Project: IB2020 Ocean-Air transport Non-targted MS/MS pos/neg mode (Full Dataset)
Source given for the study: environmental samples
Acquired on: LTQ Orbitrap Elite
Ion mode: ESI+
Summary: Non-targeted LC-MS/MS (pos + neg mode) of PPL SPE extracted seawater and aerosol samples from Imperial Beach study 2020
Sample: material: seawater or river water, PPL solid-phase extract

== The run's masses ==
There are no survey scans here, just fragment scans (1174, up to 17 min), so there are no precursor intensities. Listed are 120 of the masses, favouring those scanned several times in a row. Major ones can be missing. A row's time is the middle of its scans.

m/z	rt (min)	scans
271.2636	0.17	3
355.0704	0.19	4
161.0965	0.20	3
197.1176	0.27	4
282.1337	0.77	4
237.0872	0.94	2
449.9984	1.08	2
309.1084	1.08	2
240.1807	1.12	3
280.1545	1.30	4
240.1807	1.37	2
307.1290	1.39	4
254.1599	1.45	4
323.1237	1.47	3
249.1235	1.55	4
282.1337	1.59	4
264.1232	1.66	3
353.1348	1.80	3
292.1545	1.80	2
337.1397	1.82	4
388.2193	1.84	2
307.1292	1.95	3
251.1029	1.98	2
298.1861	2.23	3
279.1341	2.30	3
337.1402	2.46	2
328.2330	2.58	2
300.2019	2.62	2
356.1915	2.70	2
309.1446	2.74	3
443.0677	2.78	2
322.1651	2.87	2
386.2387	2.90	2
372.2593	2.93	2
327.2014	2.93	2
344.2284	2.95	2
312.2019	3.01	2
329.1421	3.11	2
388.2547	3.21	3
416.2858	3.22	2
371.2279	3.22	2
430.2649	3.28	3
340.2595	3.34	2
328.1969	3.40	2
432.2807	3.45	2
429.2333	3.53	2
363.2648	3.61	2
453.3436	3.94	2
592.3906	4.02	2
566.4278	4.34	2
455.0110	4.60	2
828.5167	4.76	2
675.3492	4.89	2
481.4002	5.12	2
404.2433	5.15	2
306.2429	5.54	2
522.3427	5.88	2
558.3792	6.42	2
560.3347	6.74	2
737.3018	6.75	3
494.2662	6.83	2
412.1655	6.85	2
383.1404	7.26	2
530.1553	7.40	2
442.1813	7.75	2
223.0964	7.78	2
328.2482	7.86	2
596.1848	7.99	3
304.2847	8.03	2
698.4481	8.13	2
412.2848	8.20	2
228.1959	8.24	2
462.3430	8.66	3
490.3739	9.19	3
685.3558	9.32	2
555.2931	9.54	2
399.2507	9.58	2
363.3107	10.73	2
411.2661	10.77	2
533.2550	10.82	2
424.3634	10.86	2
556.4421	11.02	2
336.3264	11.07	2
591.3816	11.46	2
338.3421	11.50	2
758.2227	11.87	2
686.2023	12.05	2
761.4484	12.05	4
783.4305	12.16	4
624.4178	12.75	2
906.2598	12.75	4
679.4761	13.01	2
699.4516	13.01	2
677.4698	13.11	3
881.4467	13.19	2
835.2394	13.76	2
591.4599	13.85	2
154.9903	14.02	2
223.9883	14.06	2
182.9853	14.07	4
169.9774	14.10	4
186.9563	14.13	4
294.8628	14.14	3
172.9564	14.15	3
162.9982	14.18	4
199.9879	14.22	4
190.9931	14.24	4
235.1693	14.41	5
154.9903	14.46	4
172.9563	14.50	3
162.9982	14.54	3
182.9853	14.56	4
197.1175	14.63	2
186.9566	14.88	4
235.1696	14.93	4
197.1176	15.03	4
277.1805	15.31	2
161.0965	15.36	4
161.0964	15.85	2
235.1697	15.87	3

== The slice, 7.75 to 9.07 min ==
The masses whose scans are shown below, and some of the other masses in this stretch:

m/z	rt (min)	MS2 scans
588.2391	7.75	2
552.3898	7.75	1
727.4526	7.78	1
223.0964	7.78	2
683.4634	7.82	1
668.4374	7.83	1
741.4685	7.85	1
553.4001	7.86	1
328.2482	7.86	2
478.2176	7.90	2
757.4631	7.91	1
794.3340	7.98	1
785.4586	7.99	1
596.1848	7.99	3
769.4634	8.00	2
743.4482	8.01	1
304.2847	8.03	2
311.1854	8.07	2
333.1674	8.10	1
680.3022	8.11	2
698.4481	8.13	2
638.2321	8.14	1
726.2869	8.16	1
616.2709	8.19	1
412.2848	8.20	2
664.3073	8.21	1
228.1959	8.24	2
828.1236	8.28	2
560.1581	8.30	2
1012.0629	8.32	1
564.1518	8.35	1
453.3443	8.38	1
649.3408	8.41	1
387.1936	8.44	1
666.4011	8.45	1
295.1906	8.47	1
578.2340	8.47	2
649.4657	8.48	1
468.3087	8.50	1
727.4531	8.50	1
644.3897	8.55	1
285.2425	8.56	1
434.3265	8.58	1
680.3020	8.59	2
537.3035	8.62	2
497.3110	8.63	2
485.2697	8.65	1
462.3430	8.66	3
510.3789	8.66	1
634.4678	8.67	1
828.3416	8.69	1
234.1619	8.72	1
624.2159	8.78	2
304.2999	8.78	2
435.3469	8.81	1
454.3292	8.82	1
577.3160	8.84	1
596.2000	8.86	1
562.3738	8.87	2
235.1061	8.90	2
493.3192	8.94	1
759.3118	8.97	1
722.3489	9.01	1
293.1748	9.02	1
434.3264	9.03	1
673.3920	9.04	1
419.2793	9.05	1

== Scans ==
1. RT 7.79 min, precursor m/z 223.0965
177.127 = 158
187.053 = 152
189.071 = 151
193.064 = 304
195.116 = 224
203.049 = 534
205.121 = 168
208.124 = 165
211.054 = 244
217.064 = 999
The ion is C12H15O4+. This scan alone may not settle the call.

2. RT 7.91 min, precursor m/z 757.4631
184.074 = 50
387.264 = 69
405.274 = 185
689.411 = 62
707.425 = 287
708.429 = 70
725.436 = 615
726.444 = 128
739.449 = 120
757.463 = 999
Best ion formula, uncertain: C42H65N2O10+. This scan alone may not settle the call.
Annotated peaks: 387.264 C23H35N2O3+ | 405.274 C23H37N2O4+ | 689.411 C38H59NO10+• | 707.425 C41H59N2O8+ | 725.436 C41H61N2O9+ (CH4O lost) | 726.444 C41H62N2O9+• | 739.449 C42H63N2O9+ (H2O lost) | 757.463 C42H65N2O10+ (precursor)

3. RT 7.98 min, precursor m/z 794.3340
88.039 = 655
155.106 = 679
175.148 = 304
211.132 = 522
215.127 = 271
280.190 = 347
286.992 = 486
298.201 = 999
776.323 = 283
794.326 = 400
Low-mass fragments fit 155.106 C9H15O2+, 88.039 C3H6NO2+. Formula: undetermined. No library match.

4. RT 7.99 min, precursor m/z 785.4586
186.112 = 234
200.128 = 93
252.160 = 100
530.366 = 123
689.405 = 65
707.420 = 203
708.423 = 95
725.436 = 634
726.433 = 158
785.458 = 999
Losses from the precursor: C2H4O2 to 725.436. Formula: undetermined. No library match.

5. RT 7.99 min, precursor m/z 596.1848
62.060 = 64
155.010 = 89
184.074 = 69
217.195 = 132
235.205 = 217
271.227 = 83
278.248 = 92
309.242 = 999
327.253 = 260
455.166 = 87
Low-mass fragments fit 62.060 C2H8NO+. Formula: undetermined. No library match.

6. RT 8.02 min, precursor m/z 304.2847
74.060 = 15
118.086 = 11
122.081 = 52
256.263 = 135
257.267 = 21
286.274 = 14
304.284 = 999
Tentatively N,N-bis(2-hydroxyethyl)tridecan-1-amine oxide, CCCCCCCCCCCCC[N+]([O-])(CCO)CCO or a related isomer (C17H37NO3, [M+H]+). Class: Organonitrogen compounds.
Annotated peaks: 74.060 C3H8NO+ | 118.086 C5H12NO2+ | 122.081 C4H12NO3+ | 256.263 C16H34NO+ (CH4O2 lost) | 286.274 C17H36NO2+ (H2O lost) | 304.284 C17H38NO3+ (precursor)

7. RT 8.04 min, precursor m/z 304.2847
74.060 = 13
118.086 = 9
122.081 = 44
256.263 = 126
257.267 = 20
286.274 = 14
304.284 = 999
Tentatively N,N-bis(2-hydroxyethyl)tridecan-1-amine oxide, CCCCCCCCCCCCC[N+]([O-])(CCO)CCO or a related isomer (C17H37NO3, [M+H]+). Class: Organonitrogen compounds.
Annotated peaks: 74.060 C3H8NO+ | 118.086 C5H12NO2+ | 122.081 C4H12NO3+ | 256.263 C16H34NO+ (CH4O2 lost) | 286.274 C17H36NO2+ (H2O lost) | 304.284 C17H38NO3+ (precursor)

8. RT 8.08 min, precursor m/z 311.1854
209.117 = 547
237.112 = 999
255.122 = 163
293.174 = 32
Likely formula C17H26O5 ([M+H]+, ion C17H27O5+).
Annotated peaks: 209.117 C12H17O3+ | 237.112 C13H17O4+ (C4H10O lost) | 255.122 C13H19O5+ (C4H8 lost)

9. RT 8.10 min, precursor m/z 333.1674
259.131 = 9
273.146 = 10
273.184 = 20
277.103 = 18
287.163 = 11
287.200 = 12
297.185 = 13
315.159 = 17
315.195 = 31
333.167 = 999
Elutes with scan 8, and together they fit one molecule, C17H26O5, as [M+H]+ there and [M+Na]+ here. So this ion is probably C17H26NaO5+.

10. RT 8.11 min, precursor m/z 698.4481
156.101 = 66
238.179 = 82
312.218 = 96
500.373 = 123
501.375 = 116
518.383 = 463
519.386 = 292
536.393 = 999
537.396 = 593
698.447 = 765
Losses from the precursor: C6H10O5 to 536.393, C6H12O6 to 518.383. Low-mass fragments fit 156.101 C8H14NO2+. Formula: undetermined. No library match.

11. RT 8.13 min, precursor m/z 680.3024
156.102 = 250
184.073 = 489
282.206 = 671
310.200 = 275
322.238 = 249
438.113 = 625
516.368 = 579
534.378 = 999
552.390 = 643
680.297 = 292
Low-mass fragments fit 156.102 C8H14NO2+. Formula: undetermined. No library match.

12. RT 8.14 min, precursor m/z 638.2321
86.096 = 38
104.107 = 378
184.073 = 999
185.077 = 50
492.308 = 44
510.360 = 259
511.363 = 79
Low-mass fragments fit 104.107 C5H14NO+. Commonly read as 104.107 (choline), though other structures fit. Tentative formulas, best first: C30H37N3NaO11+, score 0.23. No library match.

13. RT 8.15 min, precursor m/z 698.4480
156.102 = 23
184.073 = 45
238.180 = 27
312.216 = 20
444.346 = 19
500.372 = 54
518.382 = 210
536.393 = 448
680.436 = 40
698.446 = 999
Losses from the precursor: C6H10O5 to 536.393, C6H12O6 to 518.382. Tentative formulas, best first: C37H64NO11+, score 0.89. Assuming C37H64NO11+: assigned ions: 680.436 C37H62NO10+, 536.393 C31H54NO6+, 518.382 C31H52NO5+, 500.372 C31H50NO4+, 444.346 C28H46NO3+, 312.216 C17H30NO4+, 238.180 C14H24NO2+, 156.102 C8H14NO2+. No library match.

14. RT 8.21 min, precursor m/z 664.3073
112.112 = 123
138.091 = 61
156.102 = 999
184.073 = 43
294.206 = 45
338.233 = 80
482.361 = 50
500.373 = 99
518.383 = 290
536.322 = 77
Low-mass fragments fit 156.102 C8H14NO2+, 138.091 C8H12NO+, 112.112 C7H14N+. Formula: undetermined. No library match.

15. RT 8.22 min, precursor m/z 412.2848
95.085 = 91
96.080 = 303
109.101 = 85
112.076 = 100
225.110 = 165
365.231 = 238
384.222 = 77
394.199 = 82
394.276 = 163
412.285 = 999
The ion is C26H38NO3+. This scan alone may not settle the call.

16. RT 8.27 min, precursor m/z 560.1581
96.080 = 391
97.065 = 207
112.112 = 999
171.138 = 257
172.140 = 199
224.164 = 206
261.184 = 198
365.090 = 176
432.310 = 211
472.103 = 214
Low-mass fragments fit 171.138 C10H19O2+, 112.112 C7H14N+, 97.065 C6H9O+, 96.080 C6H10N+. Formula: undetermined. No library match.

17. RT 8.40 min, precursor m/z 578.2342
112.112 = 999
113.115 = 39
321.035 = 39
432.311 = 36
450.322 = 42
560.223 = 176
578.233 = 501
Losses from the precursor: H2O to 560.223. Low-mass fragments fit 112.112 C7H14N+. Formula: undetermined. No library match.

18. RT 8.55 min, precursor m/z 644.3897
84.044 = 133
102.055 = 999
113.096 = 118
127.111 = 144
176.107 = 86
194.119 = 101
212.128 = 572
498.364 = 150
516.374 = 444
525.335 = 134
Low-mass fragments fit 127.111 C8H15O+, 113.096 C7H13O+, 102.055 C4H8NO2+, 84.044 C4H6NO+. Formula: undetermined. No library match.

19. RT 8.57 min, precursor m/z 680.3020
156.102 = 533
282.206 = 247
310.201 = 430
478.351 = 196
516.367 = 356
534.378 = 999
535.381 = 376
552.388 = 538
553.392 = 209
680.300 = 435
Low-mass fragments fit 156.102 C8H14NO2+. Formula: undetermined. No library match.

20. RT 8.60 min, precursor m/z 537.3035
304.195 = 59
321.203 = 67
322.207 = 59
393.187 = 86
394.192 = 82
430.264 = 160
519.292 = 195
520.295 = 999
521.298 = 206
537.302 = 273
Likely formula C27H46O9 ([M+Na]+, ion C27H46NaO9+). Some main peaks are unassigned, so the spectrum may be mixed.

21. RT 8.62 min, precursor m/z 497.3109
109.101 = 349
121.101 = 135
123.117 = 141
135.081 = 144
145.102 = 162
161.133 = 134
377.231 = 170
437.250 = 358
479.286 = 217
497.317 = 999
Low-mass fragments fit 135.081 C9H11O+, 121.101 C9H13+, 109.101 C8H13+. Formula: undetermined. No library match.

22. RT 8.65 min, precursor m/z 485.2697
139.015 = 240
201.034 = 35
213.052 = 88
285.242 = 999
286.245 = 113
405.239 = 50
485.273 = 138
Tentative formulas, best first: C22H46O7PS+, score 0.57. Top candidate: [M+H]+ of C22H45O7PS. Assuming C22H46O7PS+: fragment formulas: 405.239 C20H38O6P+, 285.242 C17H33O3+, 213.052 C6H14O6P+, 139.015 C3H8O4P+. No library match.

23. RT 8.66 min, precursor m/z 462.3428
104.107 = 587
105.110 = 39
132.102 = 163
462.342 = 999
Tentatively LDGCC 14:0, CCCCCCCCCCCCCC(=O)OCC(O)COC(OCC[N+](C)(C)C)C(=O)[O-] or a related isomer (C24H47NO7, [M+H]+).
Annotated peaks: 104.107 C5H14NO+ | 132.102 C6H14NO2+ | 462.342 C24H48NO7+ (precursor)

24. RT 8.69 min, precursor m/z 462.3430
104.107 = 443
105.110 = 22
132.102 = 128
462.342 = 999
Tentatively LDGCC 14:0, CCCCCCCCCCCCCC(=O)OCC(O)COC(OCC[N+](C)(C)C)C(=O)[O-] or a related isomer (C24H47NO7, [M+H]+).
Annotated peaks: 104.107 C5H14NO+ | 132.102 C6H14NO2+ | 462.342 C24H48NO7+ (precursor)

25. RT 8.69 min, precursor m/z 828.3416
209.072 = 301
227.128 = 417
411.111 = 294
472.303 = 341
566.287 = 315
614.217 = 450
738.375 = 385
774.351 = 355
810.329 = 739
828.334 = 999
Losses from the precursor: H2O to 810.329. Formula: undetermined. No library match.

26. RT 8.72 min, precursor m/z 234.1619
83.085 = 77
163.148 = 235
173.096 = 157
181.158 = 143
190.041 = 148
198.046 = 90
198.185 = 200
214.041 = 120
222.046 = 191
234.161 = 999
Best ion formula, uncertain: C12H25ClNO+.

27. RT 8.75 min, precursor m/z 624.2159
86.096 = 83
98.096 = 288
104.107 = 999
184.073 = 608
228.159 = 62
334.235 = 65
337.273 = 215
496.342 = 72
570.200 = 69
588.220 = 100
Low-mass fragments fit 104.107 C5H14NO+, 98.096 C6H12N+, 86.096 C5H12N+. Commonly read as 104.107 (choline), though other structures fit. Formula: undetermined. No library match.

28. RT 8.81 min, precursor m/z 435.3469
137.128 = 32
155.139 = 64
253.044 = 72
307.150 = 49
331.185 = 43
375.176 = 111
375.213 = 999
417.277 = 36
The ion is C27H47O4+. This scan alone may not settle the call.

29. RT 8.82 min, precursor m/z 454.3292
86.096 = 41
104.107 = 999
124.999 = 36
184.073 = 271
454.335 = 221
Probably LPC O-14:0, C22H48NO6P, as [M+H]+.
Annotated peaks: 86.096 C5H12N+ | 104.107 C5H14NO+ | 184.073 C5H15NO4P+

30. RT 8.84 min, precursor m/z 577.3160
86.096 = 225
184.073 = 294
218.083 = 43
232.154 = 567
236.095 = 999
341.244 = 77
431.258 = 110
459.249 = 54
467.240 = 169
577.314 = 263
Losses from the precursor: C6H10O4 to 431.258. Low-mass fragments fit 86.096 C5H12N+. Formula: undetermined. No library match.

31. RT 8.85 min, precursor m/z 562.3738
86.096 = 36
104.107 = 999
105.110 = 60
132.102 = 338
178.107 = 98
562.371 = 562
Tentatively LDGCC 22:6, CCC=CCC=CCC=CCC=CCC=CCC=CCCC(=O)OCC(O)COC(OCC[N+](C)(C)C)C(=O)[O-] or a related isomer (C32H51NO7, [M+H]+).
Annotated peaks: 104.107 C5H14NO+ | 132.102 C6H14NO2+ | 178.107 C7H16NO4+ | 562.371 C32H52NO7+ (precursor)

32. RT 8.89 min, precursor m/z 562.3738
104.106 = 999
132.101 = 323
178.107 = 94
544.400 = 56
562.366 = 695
Tentative formulas, best first: C32H52NO7+, score 0.84. Assuming C32H52NO7+: peaks explained: 178.107 C7H16NO4+, 132.101 C6H14NO2+, 104.106 C5H14NO+. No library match.

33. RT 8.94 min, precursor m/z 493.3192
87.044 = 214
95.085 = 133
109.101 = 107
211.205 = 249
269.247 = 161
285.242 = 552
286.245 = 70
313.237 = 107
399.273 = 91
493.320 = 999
Tentative formulas, best first: C25H49O7S+, score 0.84. Top candidate: [M+H]+ of C25H48O7S. Assuming C25H49O7S+: assigned ions: 399.273 C22H39O6+, 313.237 C18H33O4+, 285.242 C17H33O3+, 269.247 C17H33O2+, 211.205 C14H27O+, 109.101 C8H13+, 95.085 C7H11+, 87.044 C4H7O2+. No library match.

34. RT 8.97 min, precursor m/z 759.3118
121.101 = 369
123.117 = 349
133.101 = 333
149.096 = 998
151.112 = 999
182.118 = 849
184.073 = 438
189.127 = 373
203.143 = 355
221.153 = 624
Low-mass fragments fit 151.112 C10H15O+, 149.096 C10H13O+, 133.101 C10H13+, 123.117 C9H15+, 121.101 C9H13+. Formula: undetermined. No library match.

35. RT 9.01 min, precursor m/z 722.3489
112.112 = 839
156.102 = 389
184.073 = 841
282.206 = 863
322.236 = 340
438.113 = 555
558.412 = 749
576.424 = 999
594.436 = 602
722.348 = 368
Low-mass fragments fit 156.102 C8H14NO2+, 112.112 C7H14N+. Formula: undetermined. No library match.

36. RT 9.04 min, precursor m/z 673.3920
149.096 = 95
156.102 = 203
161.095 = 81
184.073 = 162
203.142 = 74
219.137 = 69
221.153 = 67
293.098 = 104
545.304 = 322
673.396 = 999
Low-mass fragments fit 161.095 C11H13O+, 156.102 C8H14NO2+, 149.096 C10H13O+. Formula: undetermined. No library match.

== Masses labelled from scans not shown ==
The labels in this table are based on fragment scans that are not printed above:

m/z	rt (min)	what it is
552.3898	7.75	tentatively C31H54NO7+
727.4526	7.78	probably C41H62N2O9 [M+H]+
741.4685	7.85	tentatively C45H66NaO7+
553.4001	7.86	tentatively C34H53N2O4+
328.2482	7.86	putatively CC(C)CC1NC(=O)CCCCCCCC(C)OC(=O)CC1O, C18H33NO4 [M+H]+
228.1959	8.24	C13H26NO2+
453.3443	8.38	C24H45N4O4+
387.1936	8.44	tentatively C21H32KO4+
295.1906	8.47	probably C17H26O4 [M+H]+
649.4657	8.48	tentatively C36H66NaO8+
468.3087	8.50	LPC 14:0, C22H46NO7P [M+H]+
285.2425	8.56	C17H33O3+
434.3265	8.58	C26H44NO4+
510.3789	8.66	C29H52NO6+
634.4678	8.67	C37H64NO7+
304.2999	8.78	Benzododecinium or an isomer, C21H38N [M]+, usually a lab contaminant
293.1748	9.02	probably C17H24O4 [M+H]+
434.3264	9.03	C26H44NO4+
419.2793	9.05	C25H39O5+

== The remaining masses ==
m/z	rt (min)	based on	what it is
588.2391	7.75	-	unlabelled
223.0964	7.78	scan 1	probably C12H15O4+
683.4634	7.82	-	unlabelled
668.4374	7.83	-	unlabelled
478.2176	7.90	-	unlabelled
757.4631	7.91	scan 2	tentatively C42H65N2O10+
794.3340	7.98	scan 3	unlabelled
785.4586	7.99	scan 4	unlabelled
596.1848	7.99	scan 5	unlabelled
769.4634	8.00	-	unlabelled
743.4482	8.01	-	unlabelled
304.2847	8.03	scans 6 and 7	tentatively N,N-bis(2-hydroxyethyl)tridecan-1-amine oxide or an isomer, C17H37NO3 [M+H]+, usually a lab contaminant
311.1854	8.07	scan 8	probably C17H26O5 [M+H]+
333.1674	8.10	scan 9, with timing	probably [M+Na]+ of the molecule that gives 311.1854 (C17H26O5)
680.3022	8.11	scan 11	unlabelled
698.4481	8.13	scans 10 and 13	unlabelled
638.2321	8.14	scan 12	unlabelled
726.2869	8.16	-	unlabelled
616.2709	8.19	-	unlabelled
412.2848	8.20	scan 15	probably C26H38NO3+
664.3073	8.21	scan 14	unlabelled
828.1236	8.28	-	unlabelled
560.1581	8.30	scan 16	unlabelled
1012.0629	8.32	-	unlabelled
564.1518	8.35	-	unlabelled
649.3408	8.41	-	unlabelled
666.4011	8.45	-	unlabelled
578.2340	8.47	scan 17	unlabelled
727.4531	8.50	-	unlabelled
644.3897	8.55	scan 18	unlabelled
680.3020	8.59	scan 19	unlabelled
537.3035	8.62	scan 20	probably C27H46O9 [M+Na]+ (the spectrum may be mixed)
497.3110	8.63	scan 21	unlabelled
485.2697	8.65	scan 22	unlabelled
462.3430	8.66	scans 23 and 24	tentatively LDGCC 14:0 or an isomer, C24H47NO7 [M+H]+
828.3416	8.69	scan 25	unlabelled
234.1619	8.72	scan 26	tentatively C12H25ClNO+
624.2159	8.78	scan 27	unlabelled
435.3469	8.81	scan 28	probably C27H47O4+
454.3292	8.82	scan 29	likely LPC O-14:0, C22H48NO6P [M+H]+
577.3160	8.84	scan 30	unlabelled
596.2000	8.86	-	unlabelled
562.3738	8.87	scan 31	tentatively LDGCC 22:6 or an isomer, C32H51NO7 [M+H]+
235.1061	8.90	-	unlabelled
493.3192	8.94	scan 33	unlabelled
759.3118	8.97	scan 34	unlabelled
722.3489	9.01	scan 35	unlabelled
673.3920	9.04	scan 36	unlabelled

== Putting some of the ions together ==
- At 8.07 min, 2 masses probably come from one molecule, C17H26O5: 311.1854 [M+H]+ and 333.1674 [M+Na]+.